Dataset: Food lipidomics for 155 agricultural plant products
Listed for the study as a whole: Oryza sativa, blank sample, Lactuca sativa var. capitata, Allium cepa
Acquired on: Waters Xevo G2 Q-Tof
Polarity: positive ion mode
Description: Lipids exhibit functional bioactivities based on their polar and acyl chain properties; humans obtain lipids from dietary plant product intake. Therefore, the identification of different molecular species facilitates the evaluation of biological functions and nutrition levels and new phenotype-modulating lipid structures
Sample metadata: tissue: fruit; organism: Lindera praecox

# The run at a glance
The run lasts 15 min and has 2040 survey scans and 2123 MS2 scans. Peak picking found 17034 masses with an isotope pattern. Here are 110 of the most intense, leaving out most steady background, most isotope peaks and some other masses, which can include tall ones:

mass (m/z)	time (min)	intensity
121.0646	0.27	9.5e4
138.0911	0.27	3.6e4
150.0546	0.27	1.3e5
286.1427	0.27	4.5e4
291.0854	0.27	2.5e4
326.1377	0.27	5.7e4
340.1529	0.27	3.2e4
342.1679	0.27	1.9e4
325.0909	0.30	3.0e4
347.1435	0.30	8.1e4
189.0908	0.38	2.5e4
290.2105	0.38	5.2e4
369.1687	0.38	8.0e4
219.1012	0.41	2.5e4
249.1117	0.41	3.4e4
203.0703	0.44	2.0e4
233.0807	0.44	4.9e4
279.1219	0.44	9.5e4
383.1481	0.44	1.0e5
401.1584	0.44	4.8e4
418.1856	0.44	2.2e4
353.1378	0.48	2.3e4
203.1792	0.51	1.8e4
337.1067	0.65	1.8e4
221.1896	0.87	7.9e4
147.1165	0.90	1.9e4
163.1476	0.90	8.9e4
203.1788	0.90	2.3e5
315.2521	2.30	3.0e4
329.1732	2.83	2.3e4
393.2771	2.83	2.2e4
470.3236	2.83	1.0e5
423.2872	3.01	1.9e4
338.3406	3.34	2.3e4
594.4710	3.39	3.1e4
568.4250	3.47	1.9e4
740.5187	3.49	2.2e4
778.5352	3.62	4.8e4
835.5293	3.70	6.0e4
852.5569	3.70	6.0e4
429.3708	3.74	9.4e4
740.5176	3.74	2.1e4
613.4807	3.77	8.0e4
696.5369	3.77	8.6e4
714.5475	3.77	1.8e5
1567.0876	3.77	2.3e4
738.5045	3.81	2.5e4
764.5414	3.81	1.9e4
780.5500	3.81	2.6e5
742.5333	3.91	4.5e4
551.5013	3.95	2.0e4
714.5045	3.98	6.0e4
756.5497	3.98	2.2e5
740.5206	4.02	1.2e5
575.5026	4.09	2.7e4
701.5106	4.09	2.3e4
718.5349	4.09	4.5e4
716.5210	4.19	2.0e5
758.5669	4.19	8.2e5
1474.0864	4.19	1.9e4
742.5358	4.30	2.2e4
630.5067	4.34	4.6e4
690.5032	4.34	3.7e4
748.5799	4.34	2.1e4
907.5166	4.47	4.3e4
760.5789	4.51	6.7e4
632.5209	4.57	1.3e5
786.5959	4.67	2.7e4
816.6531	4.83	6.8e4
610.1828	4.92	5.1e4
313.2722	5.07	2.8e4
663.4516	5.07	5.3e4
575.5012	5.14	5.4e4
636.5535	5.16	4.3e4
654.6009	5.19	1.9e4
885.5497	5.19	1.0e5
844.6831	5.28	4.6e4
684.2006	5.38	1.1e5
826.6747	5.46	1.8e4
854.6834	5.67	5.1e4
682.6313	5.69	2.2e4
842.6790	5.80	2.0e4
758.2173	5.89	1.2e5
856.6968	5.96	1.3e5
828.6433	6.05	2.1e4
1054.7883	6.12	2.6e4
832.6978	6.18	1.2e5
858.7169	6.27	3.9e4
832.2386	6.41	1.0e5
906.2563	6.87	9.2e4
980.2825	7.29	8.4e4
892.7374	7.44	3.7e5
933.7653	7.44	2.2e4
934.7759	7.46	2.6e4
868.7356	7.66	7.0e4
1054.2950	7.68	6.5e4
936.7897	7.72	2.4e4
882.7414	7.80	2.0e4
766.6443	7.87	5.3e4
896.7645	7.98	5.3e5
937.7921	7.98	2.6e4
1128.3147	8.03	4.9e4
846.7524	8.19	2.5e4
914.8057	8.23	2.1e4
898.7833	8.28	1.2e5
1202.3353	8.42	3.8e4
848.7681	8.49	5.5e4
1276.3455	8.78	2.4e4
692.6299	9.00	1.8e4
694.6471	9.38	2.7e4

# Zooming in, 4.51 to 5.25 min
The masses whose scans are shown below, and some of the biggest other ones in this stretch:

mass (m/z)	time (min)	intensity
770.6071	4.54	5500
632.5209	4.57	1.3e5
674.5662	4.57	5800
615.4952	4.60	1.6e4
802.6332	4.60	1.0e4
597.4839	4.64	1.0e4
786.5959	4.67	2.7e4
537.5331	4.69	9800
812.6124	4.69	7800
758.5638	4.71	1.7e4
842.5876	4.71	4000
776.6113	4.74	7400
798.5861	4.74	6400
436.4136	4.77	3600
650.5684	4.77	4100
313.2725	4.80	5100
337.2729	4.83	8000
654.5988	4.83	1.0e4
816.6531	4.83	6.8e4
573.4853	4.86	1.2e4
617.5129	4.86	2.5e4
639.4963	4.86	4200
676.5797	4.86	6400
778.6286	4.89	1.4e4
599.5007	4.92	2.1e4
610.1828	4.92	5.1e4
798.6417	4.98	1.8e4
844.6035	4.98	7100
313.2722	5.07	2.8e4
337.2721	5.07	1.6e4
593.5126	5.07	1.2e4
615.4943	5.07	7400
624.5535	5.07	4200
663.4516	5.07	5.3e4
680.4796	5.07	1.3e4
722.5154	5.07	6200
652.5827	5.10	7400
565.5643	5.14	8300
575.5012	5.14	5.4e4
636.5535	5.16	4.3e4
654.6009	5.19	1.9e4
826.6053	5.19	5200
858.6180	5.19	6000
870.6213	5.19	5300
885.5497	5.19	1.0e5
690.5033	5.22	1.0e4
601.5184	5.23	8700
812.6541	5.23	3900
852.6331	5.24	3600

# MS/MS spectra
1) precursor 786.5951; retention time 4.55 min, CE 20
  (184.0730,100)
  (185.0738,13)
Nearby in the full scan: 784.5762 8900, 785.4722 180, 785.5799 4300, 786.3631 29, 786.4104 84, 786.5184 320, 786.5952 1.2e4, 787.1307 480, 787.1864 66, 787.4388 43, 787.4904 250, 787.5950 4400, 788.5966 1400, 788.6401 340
Ion formula C44H85NO8P+; adduct and structure open. Confidence 0.99.
Fragment ions:
- 184.0730 C5H15NO4P+

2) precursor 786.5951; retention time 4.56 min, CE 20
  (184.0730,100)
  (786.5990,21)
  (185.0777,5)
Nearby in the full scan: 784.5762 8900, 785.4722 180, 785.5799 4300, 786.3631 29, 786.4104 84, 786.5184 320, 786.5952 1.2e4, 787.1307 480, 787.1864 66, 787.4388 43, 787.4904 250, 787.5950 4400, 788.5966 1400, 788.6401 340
[M+H]+ of PC 36:2, C44H84NO8P (rule-based lipid annotation). Sum composition; the individual chains are not resolved.
Fragment ions:
- 184.0730 C5H15NO4P+
- 786.5990 precursor

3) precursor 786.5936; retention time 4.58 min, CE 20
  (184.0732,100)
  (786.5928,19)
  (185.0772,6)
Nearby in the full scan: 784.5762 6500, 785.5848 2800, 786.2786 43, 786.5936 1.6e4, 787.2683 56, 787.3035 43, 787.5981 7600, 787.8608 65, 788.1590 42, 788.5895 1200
Lipid: PC 36:2 (C44H84NO8P, [M+H]+).
Fragment ions:
- 184.0732 C5H15NO4P+
- 786.5928 precursor

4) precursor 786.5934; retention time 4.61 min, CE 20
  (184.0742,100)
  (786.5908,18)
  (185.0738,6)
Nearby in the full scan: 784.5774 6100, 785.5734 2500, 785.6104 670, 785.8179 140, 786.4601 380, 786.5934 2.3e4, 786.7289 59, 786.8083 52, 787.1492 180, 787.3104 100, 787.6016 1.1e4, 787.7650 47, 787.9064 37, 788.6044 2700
Lipid: PC 36:2 (C44H84NO8P, [M+H]+).

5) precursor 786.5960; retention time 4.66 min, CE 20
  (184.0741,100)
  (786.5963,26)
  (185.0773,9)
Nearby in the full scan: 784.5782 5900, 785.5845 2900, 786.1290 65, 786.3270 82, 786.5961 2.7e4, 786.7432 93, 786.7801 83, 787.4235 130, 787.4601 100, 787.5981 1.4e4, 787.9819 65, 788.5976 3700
Ion formula C44H85NO8P+; adduct and structure open. This scan alone may not settle the call. Confidence 0.98.

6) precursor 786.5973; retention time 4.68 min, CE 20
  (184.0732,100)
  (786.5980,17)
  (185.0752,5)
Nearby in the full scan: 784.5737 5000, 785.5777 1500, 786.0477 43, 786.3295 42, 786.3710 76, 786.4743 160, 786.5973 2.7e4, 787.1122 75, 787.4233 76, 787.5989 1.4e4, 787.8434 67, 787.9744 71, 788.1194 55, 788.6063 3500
Ion formula C44H85NO8P+; adduct and structure open. Confidence 0.98. Class: Glycerophospholipids. This scan alone may not settle the call.
Fragment ions:
- 184.0732 C5H15NO4P+
- 786.5980 precursor

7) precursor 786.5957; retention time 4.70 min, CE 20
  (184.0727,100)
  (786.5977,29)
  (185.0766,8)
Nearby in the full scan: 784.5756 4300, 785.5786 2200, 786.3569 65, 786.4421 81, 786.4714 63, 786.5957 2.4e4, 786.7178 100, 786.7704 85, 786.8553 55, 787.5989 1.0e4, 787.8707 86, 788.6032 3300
Tentative composition C44H85NO8P+. Confidence 0.89.
Fragment ions:
- 184.0727 C5H15NO4P+
- 786.5977 precursor

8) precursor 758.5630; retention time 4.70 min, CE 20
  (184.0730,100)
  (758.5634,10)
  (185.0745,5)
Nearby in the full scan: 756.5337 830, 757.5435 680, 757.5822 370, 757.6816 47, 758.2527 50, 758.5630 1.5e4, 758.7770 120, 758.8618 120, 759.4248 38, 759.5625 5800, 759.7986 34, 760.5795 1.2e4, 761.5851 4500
A weak lead: PC 34:2, C42H80NO8P, [M+H]+. Confidence 0.54.
Fragment ions:
- 184.0730 C5H15NO4P+
- 758.5634 precursor

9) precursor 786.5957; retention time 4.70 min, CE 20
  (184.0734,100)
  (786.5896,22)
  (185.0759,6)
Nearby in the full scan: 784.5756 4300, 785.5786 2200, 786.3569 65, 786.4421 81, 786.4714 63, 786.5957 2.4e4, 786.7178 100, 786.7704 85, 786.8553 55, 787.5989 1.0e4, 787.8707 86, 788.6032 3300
Ion formula C44H85NO8P+; adduct and structure open. This scan alone may not settle the call. Confidence 0.98.
Fragment ions:
- 184.0734 C5H15NO4P+

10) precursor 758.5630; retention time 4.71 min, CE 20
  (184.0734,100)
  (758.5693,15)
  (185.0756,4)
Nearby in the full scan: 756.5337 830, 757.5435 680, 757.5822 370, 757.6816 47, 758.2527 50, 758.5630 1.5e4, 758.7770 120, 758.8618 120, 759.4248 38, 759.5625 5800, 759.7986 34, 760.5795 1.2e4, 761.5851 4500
A weak lead: PC 34:2, C42H80NO8P, [M+H]+. Confidence 0.54.
Fragment ions:
- 184.0734 C5H15NO4P+
- 758.5693 precursor

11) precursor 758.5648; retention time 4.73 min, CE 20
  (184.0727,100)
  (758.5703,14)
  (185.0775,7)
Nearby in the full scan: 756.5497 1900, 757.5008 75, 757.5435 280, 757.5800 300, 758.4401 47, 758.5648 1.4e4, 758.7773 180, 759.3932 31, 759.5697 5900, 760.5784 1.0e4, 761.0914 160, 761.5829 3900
A weak lead: PC 34:2, C42H80NO8P, [M+H]+. Confidence 0.54.
Fragment ions:
- 184.0727 C5H15NO4P+
- 758.5703 precursor

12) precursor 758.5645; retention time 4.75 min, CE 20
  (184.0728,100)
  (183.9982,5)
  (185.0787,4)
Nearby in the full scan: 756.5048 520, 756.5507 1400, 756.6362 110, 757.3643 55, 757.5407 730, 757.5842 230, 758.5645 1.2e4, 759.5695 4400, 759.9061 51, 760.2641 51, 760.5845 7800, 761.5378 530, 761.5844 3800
Tentative composition C42H81NO8P+. Confidence 0.88. Class: Glycerophospholipids.
Fragment ions:
- 184.0728 C5H15NO4P+

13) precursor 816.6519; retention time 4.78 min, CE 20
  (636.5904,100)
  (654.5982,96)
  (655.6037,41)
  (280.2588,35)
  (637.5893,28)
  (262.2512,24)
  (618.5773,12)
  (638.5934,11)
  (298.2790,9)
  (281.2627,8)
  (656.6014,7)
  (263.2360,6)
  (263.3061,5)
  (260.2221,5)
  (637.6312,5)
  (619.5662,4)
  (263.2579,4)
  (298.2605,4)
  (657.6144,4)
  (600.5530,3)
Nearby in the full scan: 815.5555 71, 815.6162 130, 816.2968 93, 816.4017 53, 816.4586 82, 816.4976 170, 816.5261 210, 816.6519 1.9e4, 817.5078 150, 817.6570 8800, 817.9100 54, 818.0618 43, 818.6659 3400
A weak lead: HexCer 40:1;O4, C46H89NO10, [M+H]+. Confidence 0.65.
Fragment ions:
- 260.2221 C14H30NO3+
- 262.2512 C18H32N+
- 263.2360 C18H31O+
- 618.5773 C40H76NO3+
- 619.5662 C40H75O4+
- 636.5904 C40H78NO4+
- 637.5893 C44H77O2+
- 637.6312 C45H81O+
- 654.5982 C40H80NO5+

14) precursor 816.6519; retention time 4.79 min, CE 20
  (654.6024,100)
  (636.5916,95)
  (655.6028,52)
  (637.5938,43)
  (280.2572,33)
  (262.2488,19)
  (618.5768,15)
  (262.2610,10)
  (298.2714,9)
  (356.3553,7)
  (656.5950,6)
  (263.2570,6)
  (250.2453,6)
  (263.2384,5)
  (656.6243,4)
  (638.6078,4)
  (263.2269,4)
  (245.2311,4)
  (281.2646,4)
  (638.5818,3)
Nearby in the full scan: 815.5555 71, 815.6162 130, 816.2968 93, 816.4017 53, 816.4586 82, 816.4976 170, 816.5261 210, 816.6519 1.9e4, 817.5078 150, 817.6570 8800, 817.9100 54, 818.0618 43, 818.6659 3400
A weak lead: HexCer 40:1;O4, C46H89NO10, [M+H]+. Confidence 0.65.
Fragment ions:
- 263.2384 C18H31O+
- 298.2714 C18H36NO2+
- 356.3553 C22H46NO2+
- 618.5768 C40H76NO3+
- 636.5916 C40H78NO4+
- 638.6078 C40H80NO4+
- 654.6024 C40H80NO5+
- 655.6028 C44H79O3+
- 656.5950 C43H78NO3+
- 656.6243 C40H82NO5+

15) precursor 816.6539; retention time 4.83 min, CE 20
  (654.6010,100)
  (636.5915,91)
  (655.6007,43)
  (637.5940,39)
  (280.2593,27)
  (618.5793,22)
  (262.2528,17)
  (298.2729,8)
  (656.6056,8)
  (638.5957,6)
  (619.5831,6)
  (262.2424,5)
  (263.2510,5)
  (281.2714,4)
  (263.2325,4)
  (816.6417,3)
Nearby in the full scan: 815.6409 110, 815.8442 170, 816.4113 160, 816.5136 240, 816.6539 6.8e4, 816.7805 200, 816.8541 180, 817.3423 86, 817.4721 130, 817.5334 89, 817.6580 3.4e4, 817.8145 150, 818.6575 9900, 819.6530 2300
A weak lead: HexCer 40:1;O4, C46H89NO10, [M+H]+. Confidence 0.67.
Fragment ions:
- 262.2528 C18H32N+
- 298.2729 C18H36NO2+
- 618.5793 C40H76NO3+
- 636.5915 C40H78NO4+
- 654.6010 C40H80NO5+
- 655.6007 C44H79O3+

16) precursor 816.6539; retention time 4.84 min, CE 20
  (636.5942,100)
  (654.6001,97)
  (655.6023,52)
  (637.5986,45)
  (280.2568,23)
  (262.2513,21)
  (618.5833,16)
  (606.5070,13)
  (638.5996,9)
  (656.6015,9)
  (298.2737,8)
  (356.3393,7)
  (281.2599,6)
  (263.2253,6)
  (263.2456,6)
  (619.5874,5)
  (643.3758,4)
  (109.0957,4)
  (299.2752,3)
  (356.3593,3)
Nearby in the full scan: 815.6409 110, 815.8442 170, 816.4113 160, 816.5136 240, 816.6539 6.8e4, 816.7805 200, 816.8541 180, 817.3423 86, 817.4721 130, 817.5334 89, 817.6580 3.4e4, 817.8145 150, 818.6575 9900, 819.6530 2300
A weak lead: HexCer 40:1;O4, C46H89NO10, [M+H]+. Confidence 0.64.
Fragment ions:
- 262.2513 C18H32N+
- 298.2737 C18H36NO2+
- 618.5833 C40H76NO3+
- 636.5942 C40H78NO4+
- 654.6001 C40H80NO5+
- 655.6023 C44H79O3+
- 656.6015 C43H78NO3+

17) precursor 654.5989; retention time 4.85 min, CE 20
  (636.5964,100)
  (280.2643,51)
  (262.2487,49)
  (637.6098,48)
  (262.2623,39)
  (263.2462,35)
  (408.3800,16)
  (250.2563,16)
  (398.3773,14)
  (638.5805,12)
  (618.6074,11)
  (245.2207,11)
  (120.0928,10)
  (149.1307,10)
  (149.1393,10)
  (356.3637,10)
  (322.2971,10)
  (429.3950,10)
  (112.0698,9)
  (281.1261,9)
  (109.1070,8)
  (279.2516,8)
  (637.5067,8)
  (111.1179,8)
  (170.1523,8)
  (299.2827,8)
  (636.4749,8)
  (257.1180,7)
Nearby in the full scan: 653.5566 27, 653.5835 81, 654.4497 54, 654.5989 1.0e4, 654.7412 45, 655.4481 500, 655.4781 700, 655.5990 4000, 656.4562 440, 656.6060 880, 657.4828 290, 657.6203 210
Comes out with scan 13, whose fragments include this mass, so it may be a piece broken off in the ion source. Without that clue: A weak lead: Cer 40:1;O4, C40H79NO5, [M+H]+.

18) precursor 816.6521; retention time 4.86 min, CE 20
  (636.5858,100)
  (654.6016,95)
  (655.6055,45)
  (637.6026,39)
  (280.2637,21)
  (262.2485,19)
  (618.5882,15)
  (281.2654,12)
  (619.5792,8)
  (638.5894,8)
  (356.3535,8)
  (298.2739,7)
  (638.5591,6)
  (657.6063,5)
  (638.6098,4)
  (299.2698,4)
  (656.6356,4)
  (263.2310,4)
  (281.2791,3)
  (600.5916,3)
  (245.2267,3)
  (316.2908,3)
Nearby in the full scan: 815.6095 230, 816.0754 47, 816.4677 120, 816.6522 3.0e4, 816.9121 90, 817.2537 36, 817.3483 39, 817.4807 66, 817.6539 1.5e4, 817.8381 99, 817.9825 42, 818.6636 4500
C46H90NO10+; most likely C46H89NO10 as [M+H]+. No structure assigned. This scan alone may not settle the call. Confidence 0.77.
Fragment ions:
- 280.2637 C18H34NO+
- 298.2739 C18H36NO2+
- 356.3535 C22H46NO2+
- 618.5882 C40H76NO3+
- 619.5792 C44H75O+
- 638.6098 C40H80NO4+
- 654.6016 C40H80NO5+
- 657.6063 C40H81O6+

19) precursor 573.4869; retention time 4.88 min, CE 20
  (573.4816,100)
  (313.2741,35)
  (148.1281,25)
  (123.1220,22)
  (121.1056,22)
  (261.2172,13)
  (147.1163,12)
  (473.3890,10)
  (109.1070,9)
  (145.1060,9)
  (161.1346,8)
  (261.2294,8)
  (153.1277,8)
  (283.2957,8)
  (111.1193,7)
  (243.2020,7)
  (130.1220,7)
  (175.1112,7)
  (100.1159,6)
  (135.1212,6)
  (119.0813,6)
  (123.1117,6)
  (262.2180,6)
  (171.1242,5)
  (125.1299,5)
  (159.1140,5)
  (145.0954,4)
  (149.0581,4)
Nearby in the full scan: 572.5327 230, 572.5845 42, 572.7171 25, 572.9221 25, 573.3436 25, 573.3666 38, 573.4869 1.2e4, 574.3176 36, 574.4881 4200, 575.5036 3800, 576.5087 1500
Tentative composition C37H65O4+.

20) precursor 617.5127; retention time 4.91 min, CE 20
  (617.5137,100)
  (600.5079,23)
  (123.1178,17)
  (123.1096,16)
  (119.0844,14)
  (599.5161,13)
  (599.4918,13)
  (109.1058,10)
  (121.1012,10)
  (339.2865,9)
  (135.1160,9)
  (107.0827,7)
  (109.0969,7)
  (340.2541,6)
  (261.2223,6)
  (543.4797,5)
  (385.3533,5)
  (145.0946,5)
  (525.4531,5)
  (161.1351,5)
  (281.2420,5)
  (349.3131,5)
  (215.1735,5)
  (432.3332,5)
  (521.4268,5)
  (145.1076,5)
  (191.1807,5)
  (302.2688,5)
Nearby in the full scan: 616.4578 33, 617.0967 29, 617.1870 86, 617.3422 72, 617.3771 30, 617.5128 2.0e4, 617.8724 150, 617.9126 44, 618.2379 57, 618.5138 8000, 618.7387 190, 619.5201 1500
Tentative composition C39H69O5+.

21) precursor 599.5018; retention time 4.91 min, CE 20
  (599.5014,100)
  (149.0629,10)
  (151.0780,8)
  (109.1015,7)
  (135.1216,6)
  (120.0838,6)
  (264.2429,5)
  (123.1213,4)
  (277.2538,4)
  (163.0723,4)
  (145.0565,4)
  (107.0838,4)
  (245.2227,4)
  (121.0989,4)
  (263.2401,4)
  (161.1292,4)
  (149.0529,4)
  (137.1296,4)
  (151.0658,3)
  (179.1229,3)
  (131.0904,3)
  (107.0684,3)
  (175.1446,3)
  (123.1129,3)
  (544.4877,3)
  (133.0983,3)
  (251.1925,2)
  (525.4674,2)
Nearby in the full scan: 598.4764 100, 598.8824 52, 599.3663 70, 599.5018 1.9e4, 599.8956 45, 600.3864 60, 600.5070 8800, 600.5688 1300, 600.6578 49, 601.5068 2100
By mass alone: 109.1015 C8H13+.

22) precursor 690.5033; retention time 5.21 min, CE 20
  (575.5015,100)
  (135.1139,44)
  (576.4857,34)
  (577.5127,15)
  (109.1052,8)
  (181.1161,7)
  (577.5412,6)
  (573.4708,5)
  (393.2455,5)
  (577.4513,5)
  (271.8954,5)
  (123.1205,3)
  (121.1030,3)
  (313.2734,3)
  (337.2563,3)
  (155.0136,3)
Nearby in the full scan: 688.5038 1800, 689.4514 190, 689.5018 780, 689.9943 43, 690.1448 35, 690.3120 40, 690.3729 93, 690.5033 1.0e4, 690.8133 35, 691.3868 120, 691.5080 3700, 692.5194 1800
Tentative composition C37H73NO8P+. Confidence 0.83. Class: Glycerophospholipids.

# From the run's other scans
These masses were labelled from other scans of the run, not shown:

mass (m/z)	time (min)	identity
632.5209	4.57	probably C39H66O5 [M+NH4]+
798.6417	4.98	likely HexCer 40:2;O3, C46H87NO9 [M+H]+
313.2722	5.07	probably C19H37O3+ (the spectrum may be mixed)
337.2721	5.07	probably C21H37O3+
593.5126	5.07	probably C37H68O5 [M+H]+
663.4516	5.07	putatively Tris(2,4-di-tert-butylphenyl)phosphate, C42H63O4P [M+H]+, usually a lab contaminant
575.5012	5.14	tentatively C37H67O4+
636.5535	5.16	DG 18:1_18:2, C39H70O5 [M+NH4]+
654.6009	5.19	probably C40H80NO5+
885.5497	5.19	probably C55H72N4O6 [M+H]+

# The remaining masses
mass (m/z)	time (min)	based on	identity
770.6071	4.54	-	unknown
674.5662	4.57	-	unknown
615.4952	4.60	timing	probably [M+H]+ of the molecule that gives 632.5209 (C39H66O5)
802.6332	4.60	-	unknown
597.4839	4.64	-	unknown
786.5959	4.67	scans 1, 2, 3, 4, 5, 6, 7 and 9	PC 36:2, C44H84NO8P [M+H]+
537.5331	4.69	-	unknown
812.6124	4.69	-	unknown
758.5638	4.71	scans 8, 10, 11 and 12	tentatively PC 34:2, C42H80NO8P [M+H]+
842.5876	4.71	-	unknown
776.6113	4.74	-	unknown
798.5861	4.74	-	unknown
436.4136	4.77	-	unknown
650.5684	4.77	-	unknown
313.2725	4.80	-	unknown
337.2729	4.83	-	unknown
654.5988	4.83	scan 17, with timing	tentatively Cer 40:1;O4, C40H79NO5 [M+H]+, though it may just be an in-source fragment of the molecule that gives 816.6531 (tentatively HexCer 40:1;O4)
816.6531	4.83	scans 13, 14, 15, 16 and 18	tentatively HexCer 40:1;O4, C46H89NO10 [M+H]+
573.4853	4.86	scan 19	tentatively C37H65O4+
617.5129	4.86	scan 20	tentatively C39H69O5+
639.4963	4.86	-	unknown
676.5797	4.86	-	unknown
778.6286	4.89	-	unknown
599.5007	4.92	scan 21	unknown
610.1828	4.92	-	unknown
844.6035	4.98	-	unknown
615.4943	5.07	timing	probably [M+Na]+ of the molecule that gives 593.5126 (C37H68O5)
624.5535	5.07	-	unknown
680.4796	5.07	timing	probably [M+NH4]+ of the molecule that gives 663.4516 (putatively Tris(2,4-di-tert-butylphenyl)phosphate), usually a lab contaminant
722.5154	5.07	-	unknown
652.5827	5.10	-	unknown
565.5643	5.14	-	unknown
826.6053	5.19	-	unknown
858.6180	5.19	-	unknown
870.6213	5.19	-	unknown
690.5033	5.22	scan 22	tentatively C37H73NO8P+
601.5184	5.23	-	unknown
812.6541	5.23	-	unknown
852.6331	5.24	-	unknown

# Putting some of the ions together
- At 4.57 min, 2 masses probably come from one molecule, C39H66O5: 632.5209 [M+NH4]+ and 615.4952 [M+H]+.
- At 5.07 min, 2 masses probably come from one molecule, putatively Tris(2,4-di-tert-butylphenyl)phosphate (C42H63O4P), usually a lab contaminant: 663.4516 [M+H]+ and 680.4796 [M+NH4]+.
- At 5.07 min, 2 masses probably come from one molecule, C37H68O5: 593.5126 [M+H]+ and 615.4943 [M+Na]+.